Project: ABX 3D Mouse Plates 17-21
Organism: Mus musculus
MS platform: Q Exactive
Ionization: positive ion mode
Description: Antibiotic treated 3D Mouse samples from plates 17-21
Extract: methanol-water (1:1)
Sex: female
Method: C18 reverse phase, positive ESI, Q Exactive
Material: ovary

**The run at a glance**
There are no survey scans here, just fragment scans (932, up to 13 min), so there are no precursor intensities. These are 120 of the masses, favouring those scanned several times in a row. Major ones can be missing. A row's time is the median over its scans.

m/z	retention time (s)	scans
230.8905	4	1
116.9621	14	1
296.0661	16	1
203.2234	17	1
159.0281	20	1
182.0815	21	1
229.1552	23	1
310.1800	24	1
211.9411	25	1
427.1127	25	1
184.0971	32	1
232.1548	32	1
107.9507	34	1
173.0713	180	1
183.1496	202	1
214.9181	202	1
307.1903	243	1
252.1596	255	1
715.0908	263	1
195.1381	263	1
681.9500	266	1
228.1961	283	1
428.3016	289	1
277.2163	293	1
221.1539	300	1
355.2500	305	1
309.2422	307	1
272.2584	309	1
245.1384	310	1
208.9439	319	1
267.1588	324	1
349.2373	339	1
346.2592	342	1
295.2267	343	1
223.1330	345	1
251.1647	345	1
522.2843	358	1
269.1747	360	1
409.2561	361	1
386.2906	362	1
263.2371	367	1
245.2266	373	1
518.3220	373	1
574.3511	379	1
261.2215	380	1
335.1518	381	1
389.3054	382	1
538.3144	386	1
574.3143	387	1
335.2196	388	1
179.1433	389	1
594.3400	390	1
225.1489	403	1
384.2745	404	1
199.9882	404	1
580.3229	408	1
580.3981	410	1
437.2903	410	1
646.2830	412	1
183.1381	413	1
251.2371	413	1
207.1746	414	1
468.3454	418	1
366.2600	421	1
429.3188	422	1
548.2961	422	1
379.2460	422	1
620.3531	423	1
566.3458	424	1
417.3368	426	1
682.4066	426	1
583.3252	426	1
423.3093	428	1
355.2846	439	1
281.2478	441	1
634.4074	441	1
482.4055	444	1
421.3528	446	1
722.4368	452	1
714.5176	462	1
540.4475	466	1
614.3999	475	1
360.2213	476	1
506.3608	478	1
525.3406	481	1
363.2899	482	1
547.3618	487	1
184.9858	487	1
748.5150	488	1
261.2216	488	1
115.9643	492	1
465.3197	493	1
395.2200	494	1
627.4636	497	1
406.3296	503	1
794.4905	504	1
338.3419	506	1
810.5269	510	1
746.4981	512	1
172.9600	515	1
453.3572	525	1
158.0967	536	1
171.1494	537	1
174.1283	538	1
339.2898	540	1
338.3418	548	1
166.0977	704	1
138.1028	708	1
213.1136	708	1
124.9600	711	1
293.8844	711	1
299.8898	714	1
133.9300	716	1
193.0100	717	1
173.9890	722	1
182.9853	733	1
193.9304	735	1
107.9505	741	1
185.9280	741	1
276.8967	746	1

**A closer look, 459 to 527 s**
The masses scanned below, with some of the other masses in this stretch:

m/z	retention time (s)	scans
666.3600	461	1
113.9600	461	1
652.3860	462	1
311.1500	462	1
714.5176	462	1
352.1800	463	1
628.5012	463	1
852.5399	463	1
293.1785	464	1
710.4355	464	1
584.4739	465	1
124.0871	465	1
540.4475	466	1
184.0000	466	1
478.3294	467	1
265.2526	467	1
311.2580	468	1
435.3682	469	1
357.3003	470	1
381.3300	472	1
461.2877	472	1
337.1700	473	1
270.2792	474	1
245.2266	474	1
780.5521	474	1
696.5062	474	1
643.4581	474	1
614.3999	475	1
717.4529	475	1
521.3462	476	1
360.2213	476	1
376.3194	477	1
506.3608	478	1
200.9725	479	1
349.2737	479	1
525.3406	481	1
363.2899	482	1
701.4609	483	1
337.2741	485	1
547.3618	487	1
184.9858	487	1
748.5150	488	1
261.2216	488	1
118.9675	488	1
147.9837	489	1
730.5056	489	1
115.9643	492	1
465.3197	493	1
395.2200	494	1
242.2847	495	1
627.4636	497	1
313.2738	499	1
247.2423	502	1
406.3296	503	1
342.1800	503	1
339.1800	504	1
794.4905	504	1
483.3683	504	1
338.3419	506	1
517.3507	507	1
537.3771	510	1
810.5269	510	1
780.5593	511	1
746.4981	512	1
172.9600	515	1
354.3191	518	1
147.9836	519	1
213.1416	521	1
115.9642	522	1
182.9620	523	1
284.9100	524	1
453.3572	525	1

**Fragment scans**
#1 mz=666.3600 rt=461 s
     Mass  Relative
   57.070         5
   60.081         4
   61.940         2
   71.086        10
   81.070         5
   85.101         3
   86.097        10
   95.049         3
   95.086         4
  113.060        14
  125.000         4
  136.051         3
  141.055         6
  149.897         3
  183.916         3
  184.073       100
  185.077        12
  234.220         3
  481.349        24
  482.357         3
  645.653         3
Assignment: A weak lead: PS 25:2;O2, C31H56NO12P, [M+H]+.

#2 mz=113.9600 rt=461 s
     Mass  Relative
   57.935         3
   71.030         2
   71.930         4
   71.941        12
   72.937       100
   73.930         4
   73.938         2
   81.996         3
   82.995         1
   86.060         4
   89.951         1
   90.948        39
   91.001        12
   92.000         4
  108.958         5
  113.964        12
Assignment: Reads as inorganic or metal-containing ion.

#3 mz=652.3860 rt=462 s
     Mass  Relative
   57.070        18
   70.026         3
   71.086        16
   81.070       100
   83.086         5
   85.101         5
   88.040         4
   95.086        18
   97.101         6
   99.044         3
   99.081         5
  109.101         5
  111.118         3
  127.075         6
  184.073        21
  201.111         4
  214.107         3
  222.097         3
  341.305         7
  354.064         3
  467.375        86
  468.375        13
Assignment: A weak lead: PS 25:1;O, C31H58NO11P, [M+H]+.

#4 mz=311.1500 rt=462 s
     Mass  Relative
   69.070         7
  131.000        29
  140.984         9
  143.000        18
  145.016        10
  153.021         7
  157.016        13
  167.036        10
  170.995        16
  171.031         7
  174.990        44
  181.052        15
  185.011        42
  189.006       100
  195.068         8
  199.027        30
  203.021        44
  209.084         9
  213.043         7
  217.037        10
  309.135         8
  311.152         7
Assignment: Fragments with one fitting formula: 69.070 C5H9+.

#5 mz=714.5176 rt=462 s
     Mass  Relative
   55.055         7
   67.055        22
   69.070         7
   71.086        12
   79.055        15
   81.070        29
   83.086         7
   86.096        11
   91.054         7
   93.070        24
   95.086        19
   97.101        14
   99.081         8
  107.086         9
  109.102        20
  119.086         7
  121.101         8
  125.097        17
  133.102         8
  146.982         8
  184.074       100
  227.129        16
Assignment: Fragments with one fitting formula: 109.102 C8H13+, 95.086 C7H11+, 93.070 C7H9+, 81.070 C6H9+, 67.055 C5H7+.

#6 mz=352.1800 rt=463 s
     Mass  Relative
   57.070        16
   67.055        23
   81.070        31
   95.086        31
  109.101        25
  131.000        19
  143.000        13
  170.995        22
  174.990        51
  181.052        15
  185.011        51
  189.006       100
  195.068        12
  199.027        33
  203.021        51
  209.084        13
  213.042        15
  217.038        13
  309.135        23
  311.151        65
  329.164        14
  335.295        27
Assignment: Reads as metal adduct ion. This scan alone may not settle the call.

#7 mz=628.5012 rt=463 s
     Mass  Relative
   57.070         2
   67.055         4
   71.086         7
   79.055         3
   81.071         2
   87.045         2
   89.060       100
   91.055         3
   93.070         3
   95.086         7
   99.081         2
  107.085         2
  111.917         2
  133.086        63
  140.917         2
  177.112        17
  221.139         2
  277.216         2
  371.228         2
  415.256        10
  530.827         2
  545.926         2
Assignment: Tentatively CCCCCCCCCCCCCCOCCOCCOCCOCCOCCOCCOCCOCCOCCO or a related isomer (C32H66O10, [M+NH4]+). Likely class: Organooxygen compounds.

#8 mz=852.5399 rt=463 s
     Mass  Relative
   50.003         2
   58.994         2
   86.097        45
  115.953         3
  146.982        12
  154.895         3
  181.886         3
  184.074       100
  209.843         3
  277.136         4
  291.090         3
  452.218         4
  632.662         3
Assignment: Ion formula probably C46H79NO11P+. This scan alone may not settle the call.
Possible structures for C46H78NO11P [M+H]+ (probability): CCCCCC=CCC(O)C=CC=CC=CC(O)CCCC(=O)OCC(COP(=O)([O-])OCC[N+](C)(C)C)OC(=O)CCCCCCCCc1oc(CCC)c(C)c1C: 0.12; CCCCCC=CCC(O)C=CC=CC=CC(O)CCCC(=O)OC(COC(=O)CCCCCCCCc1oc(CCC)c(C)c1C)COP(=O)([O-])OCC[N+](C)(C)C: 0.05; CCCCCC(O)C=CC=CCC=CC=CC(O)CCCC(=O)OCC(COP(=O)([O-])OCC[N+](C)(C)C)OC(=O)CCCCCCCCc1oc(CCC)c(C)c1C: 0.03; CCCCCC(O)C=CC=CCC=CC=CC(O)CCCC(=O)OC(COC(=O)CCCCCCCCc1oc(CCC)c(C)c1C)COP(=O)([O-])OCC[N+](C)(C)C: 0.03; other: 0.77

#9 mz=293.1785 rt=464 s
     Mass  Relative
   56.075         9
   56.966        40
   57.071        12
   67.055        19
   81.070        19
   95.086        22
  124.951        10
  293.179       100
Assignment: Fragments with one fitting formula: 95.086 C7H11+, 81.070 C6H9+, 67.055 C5H7+.

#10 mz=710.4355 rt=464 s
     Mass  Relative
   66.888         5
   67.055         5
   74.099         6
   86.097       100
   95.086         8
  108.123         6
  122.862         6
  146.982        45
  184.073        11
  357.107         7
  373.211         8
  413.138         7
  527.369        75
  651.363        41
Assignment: Precursor loses C3H9N to 651.363. A weak lead: PC 28:3;O, C36H66NO9P, [M+Na]+.

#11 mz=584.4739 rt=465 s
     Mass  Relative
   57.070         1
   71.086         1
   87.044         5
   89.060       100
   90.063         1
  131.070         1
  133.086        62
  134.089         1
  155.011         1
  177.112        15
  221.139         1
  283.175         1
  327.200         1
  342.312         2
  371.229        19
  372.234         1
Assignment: Tentatively CCCCCCCCCCCCCCOCCOCCOCCOCCOCCOCCOCCOCCO or a related isomer (C30H62O9, [M+NH4]+). Likely class: Organooxygen compounds.

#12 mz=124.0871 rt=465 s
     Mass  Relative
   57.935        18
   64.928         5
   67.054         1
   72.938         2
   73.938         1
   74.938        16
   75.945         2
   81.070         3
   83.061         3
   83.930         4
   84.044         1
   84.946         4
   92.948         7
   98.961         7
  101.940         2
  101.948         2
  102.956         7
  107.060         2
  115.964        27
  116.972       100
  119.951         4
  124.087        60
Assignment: Reads as inorganic or metal-containing ion.

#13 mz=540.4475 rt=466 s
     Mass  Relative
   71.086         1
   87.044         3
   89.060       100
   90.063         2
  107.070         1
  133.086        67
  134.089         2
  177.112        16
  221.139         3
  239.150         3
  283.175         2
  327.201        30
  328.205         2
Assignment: Tentatively CCCCCCCCCCCCCCOCCOCCOCCOCCOCCOCCOCCO or a related isomer (C28H58O8, [M+NH4]+). Likely class: Organooxygen compounds.

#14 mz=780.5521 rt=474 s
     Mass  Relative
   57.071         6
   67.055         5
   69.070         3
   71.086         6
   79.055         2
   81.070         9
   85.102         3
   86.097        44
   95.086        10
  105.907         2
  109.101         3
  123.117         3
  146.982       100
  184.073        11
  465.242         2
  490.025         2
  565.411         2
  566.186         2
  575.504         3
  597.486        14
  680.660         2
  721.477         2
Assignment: C42H80NNaO8P+; most likely C42H80NO8P as [M+Na]+. No structure assigned. Likely class: Glycerophospholipids.

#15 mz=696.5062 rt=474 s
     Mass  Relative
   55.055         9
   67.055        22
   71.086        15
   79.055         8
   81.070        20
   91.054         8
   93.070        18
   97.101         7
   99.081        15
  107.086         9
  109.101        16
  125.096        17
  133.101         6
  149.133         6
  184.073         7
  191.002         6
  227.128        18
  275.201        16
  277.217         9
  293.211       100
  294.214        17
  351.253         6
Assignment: Fragments with one fitting formula: 125.096 C8H13O+, 109.101 C8H13+, 93.070 C7H9+, 81.070 C6H9+, 67.055 C5H7+. Candidate ion formulas, none certain: C39H70NO9+, score 0.68. The first would be C39H69NO9 as [M+H]+.

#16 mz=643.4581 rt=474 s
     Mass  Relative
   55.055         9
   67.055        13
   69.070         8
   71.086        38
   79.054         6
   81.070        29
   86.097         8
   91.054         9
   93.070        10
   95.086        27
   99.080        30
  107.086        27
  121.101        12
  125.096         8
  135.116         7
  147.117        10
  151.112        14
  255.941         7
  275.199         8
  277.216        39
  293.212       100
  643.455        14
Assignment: Fragments with one fitting formula: 107.086 C8H11+, 99.080 C6H11O+, 95.086 C7H11+, 81.070 C6H9+, 71.086 C5H11+. Candidate ion formulas, none certain: C39H63O7+, score 0.81. The first would be C39H62O7 as [M+H]+.

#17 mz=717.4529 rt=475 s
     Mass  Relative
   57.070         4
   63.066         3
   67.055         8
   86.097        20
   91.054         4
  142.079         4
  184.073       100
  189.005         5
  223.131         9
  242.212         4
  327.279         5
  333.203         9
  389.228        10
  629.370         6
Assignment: Fragments with one fitting formula: 86.097 C5H12N+, 67.055 C5H7+.

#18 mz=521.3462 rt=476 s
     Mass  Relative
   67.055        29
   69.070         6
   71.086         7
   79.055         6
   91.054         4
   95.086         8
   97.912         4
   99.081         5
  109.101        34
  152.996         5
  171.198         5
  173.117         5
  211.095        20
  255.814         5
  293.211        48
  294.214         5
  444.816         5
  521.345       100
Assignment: Fragments with one fitting formula: 109.101 C8H13+, 95.086 C7H11+, 79.055 C6H7+, 71.086 C5H11+, 67.055 C5H7+. Candidate ion formulas, none certain: C28H50NaO7+, score 0.11.

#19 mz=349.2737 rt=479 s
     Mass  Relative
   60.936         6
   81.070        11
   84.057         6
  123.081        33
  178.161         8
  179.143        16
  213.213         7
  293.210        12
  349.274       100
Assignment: Ion formula C22H37O3+; adduct and structure open.
Possible structures for C22H36O3 [M+H]+ (probability): 12,15-Epoxy-13,14-dimethyleicosa-10,12,14-trienoic acid, CCCCCc1oc(C=CCCCCCCCCC(=O)O)c(C)c1C: 0.42; other: 0.58

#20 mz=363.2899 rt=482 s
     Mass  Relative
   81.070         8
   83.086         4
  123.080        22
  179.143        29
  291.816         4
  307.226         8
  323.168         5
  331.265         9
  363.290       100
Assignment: Ion formula C23H39O3+; adduct and structure open. Likely class: Fatty Acyls.

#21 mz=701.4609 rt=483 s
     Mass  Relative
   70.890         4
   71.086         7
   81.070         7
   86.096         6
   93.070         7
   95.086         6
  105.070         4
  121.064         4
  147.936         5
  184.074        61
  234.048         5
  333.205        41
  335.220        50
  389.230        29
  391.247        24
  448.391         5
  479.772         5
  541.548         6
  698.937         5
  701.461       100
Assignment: Fragments with one fitting formula: 95.086 C7H11+, 93.070 C7H9+, 86.096 C5H12N+, 81.070 C6H9+, 71.086 C5H11+.

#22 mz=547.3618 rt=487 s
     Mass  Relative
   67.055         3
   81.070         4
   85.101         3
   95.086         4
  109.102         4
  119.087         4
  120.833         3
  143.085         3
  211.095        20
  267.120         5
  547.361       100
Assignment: C30H52NaO7+; most likely C30H52O7 as [M+Na]+. No structure assigned.

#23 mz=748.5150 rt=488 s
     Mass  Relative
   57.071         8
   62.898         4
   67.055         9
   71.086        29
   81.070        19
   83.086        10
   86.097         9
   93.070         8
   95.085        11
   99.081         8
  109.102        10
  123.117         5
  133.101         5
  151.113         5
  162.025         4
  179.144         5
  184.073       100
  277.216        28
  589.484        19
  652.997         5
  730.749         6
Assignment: Ion formula probably C39H75NO10P+.

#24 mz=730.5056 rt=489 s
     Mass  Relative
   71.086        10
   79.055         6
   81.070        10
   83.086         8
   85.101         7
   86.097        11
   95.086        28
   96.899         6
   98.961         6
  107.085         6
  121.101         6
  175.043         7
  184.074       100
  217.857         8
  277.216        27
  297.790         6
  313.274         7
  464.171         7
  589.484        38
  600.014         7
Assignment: Fragments with one fitting formula: 95.086 C7H11+, 86.097 C5H12N+, 83.086 C6H11+, 81.070 C6H9+, 71.086 C5H11+. Candidate ion formulas, none certain: C46H68NO6+, score 0.44.

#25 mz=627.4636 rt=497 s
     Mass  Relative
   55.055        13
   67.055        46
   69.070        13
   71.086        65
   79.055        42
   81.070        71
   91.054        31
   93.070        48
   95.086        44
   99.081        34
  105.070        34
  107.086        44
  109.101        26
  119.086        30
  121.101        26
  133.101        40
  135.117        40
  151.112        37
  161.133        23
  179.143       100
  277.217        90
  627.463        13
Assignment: Ion formula probably C39H63O6+. Another ion of the same compound would help confirm this.

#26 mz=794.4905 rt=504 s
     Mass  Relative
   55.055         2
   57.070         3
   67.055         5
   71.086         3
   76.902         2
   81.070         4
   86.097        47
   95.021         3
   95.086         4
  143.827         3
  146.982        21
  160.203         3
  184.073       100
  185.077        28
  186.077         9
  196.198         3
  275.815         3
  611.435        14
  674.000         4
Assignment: Fragments with one fitting formula: 86.097 C5H12N+, 67.055 C5H7+.

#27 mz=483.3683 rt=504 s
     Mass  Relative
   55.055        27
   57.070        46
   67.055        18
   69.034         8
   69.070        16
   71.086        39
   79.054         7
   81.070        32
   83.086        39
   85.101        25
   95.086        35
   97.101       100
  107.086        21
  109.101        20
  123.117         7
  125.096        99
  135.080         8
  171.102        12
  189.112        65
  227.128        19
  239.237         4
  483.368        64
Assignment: C28H51O6+ fits the precursor's mass; [M+H]+ of C28H50O6. Structure not assigned.

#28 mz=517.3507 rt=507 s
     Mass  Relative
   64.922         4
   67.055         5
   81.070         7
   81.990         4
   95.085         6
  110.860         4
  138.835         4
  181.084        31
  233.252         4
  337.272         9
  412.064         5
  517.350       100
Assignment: Ion formula probably C29H50NaO6+.

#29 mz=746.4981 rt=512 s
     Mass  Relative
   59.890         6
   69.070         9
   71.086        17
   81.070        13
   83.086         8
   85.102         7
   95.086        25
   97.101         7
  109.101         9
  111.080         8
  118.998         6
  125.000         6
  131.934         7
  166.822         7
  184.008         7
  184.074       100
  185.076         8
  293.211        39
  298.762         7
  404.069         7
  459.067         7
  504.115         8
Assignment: C39H73NO10P+; most likely C39H72NO10P as [M+H]+. No structure assigned. Likely class: Glycerophospholipids.

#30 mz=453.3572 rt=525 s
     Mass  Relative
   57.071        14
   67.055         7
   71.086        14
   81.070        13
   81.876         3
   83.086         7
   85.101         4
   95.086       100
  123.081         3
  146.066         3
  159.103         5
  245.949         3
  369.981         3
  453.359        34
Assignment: Ion formula probably C27H49O5+.

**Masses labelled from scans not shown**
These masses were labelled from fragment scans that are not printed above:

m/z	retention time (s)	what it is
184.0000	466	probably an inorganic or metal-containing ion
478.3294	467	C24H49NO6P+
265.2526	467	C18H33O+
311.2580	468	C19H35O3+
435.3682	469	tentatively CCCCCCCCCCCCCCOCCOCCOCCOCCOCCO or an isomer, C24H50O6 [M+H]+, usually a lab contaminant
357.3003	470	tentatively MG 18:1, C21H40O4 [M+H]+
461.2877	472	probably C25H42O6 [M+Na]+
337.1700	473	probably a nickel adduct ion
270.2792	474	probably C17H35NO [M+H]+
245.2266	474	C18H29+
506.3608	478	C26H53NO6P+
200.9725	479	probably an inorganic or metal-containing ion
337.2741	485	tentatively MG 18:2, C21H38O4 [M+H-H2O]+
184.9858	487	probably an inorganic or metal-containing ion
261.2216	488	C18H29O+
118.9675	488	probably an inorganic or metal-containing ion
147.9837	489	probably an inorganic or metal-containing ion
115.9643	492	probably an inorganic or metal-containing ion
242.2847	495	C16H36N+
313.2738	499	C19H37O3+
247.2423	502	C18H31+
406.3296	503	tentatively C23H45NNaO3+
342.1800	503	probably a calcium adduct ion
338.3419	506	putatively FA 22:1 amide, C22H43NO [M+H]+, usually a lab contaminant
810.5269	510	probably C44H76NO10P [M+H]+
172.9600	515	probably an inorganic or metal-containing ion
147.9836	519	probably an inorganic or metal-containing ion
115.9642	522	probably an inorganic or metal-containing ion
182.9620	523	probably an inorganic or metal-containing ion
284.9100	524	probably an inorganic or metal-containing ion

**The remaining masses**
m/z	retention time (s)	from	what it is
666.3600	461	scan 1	tentatively PS 25:2;O2, C31H56NO12P [M+H]+
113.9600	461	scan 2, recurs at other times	probably an inorganic or metal-containing ion (perhaps background, or a peak's tail)
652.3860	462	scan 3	tentatively PS 25:1;O, C31H58NO11P [M+H]+
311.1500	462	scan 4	not assigned
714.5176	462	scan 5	not assigned
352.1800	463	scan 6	probably a metal adduct ion
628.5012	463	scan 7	tentatively CCCCCCCCCCCCCCOCCOCCOCCOCCOCCOCCOCCOCCOCCO or an isomer, C32H66O10 [M+NH4]+, usually a lab contaminant
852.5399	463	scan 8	tentatively C46H79NO11P+
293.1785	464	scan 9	not assigned
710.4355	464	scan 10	tentatively PC 28:3;O, C36H66NO9P [M+Na]+
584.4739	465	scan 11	tentatively CCCCCCCCCCCCCCOCCOCCOCCOCCOCCOCCOCCOCCO or an isomer, C30H62O9 [M+NH4]+, usually a lab contaminant
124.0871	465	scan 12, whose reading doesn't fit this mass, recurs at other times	not assigned (perhaps background, or a peak's tail)
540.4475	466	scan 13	tentatively CCCCCCCCCCCCCCOCCOCCOCCOCCOCCOCCOCCO or an isomer, C28H58O8 [M+NH4]+, usually a lab contaminant
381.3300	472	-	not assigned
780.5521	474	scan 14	probably C42H80NO8P [M+Na]+
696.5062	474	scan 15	not assigned
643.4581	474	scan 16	not assigned
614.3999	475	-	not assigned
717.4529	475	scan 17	not assigned
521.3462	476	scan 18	not assigned
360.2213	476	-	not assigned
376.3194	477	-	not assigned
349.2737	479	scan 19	C22H37O3+
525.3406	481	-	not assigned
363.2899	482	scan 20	C23H39O3+
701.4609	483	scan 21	not assigned
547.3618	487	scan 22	probably C30H52O7 [M+Na]+
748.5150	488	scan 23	tentatively C39H75NO10P+
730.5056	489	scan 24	not assigned
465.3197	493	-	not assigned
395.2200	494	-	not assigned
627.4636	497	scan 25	tentatively C39H63O6+
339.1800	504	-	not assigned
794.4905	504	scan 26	not assigned
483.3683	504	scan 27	probably C28H50O6 [M+H]+
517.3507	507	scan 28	tentatively C29H50NaO6+
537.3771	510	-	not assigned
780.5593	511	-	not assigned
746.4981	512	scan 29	probably C39H72NO10P [M+H]+
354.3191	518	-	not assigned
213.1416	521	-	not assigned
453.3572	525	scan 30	tentatively C27H49O5+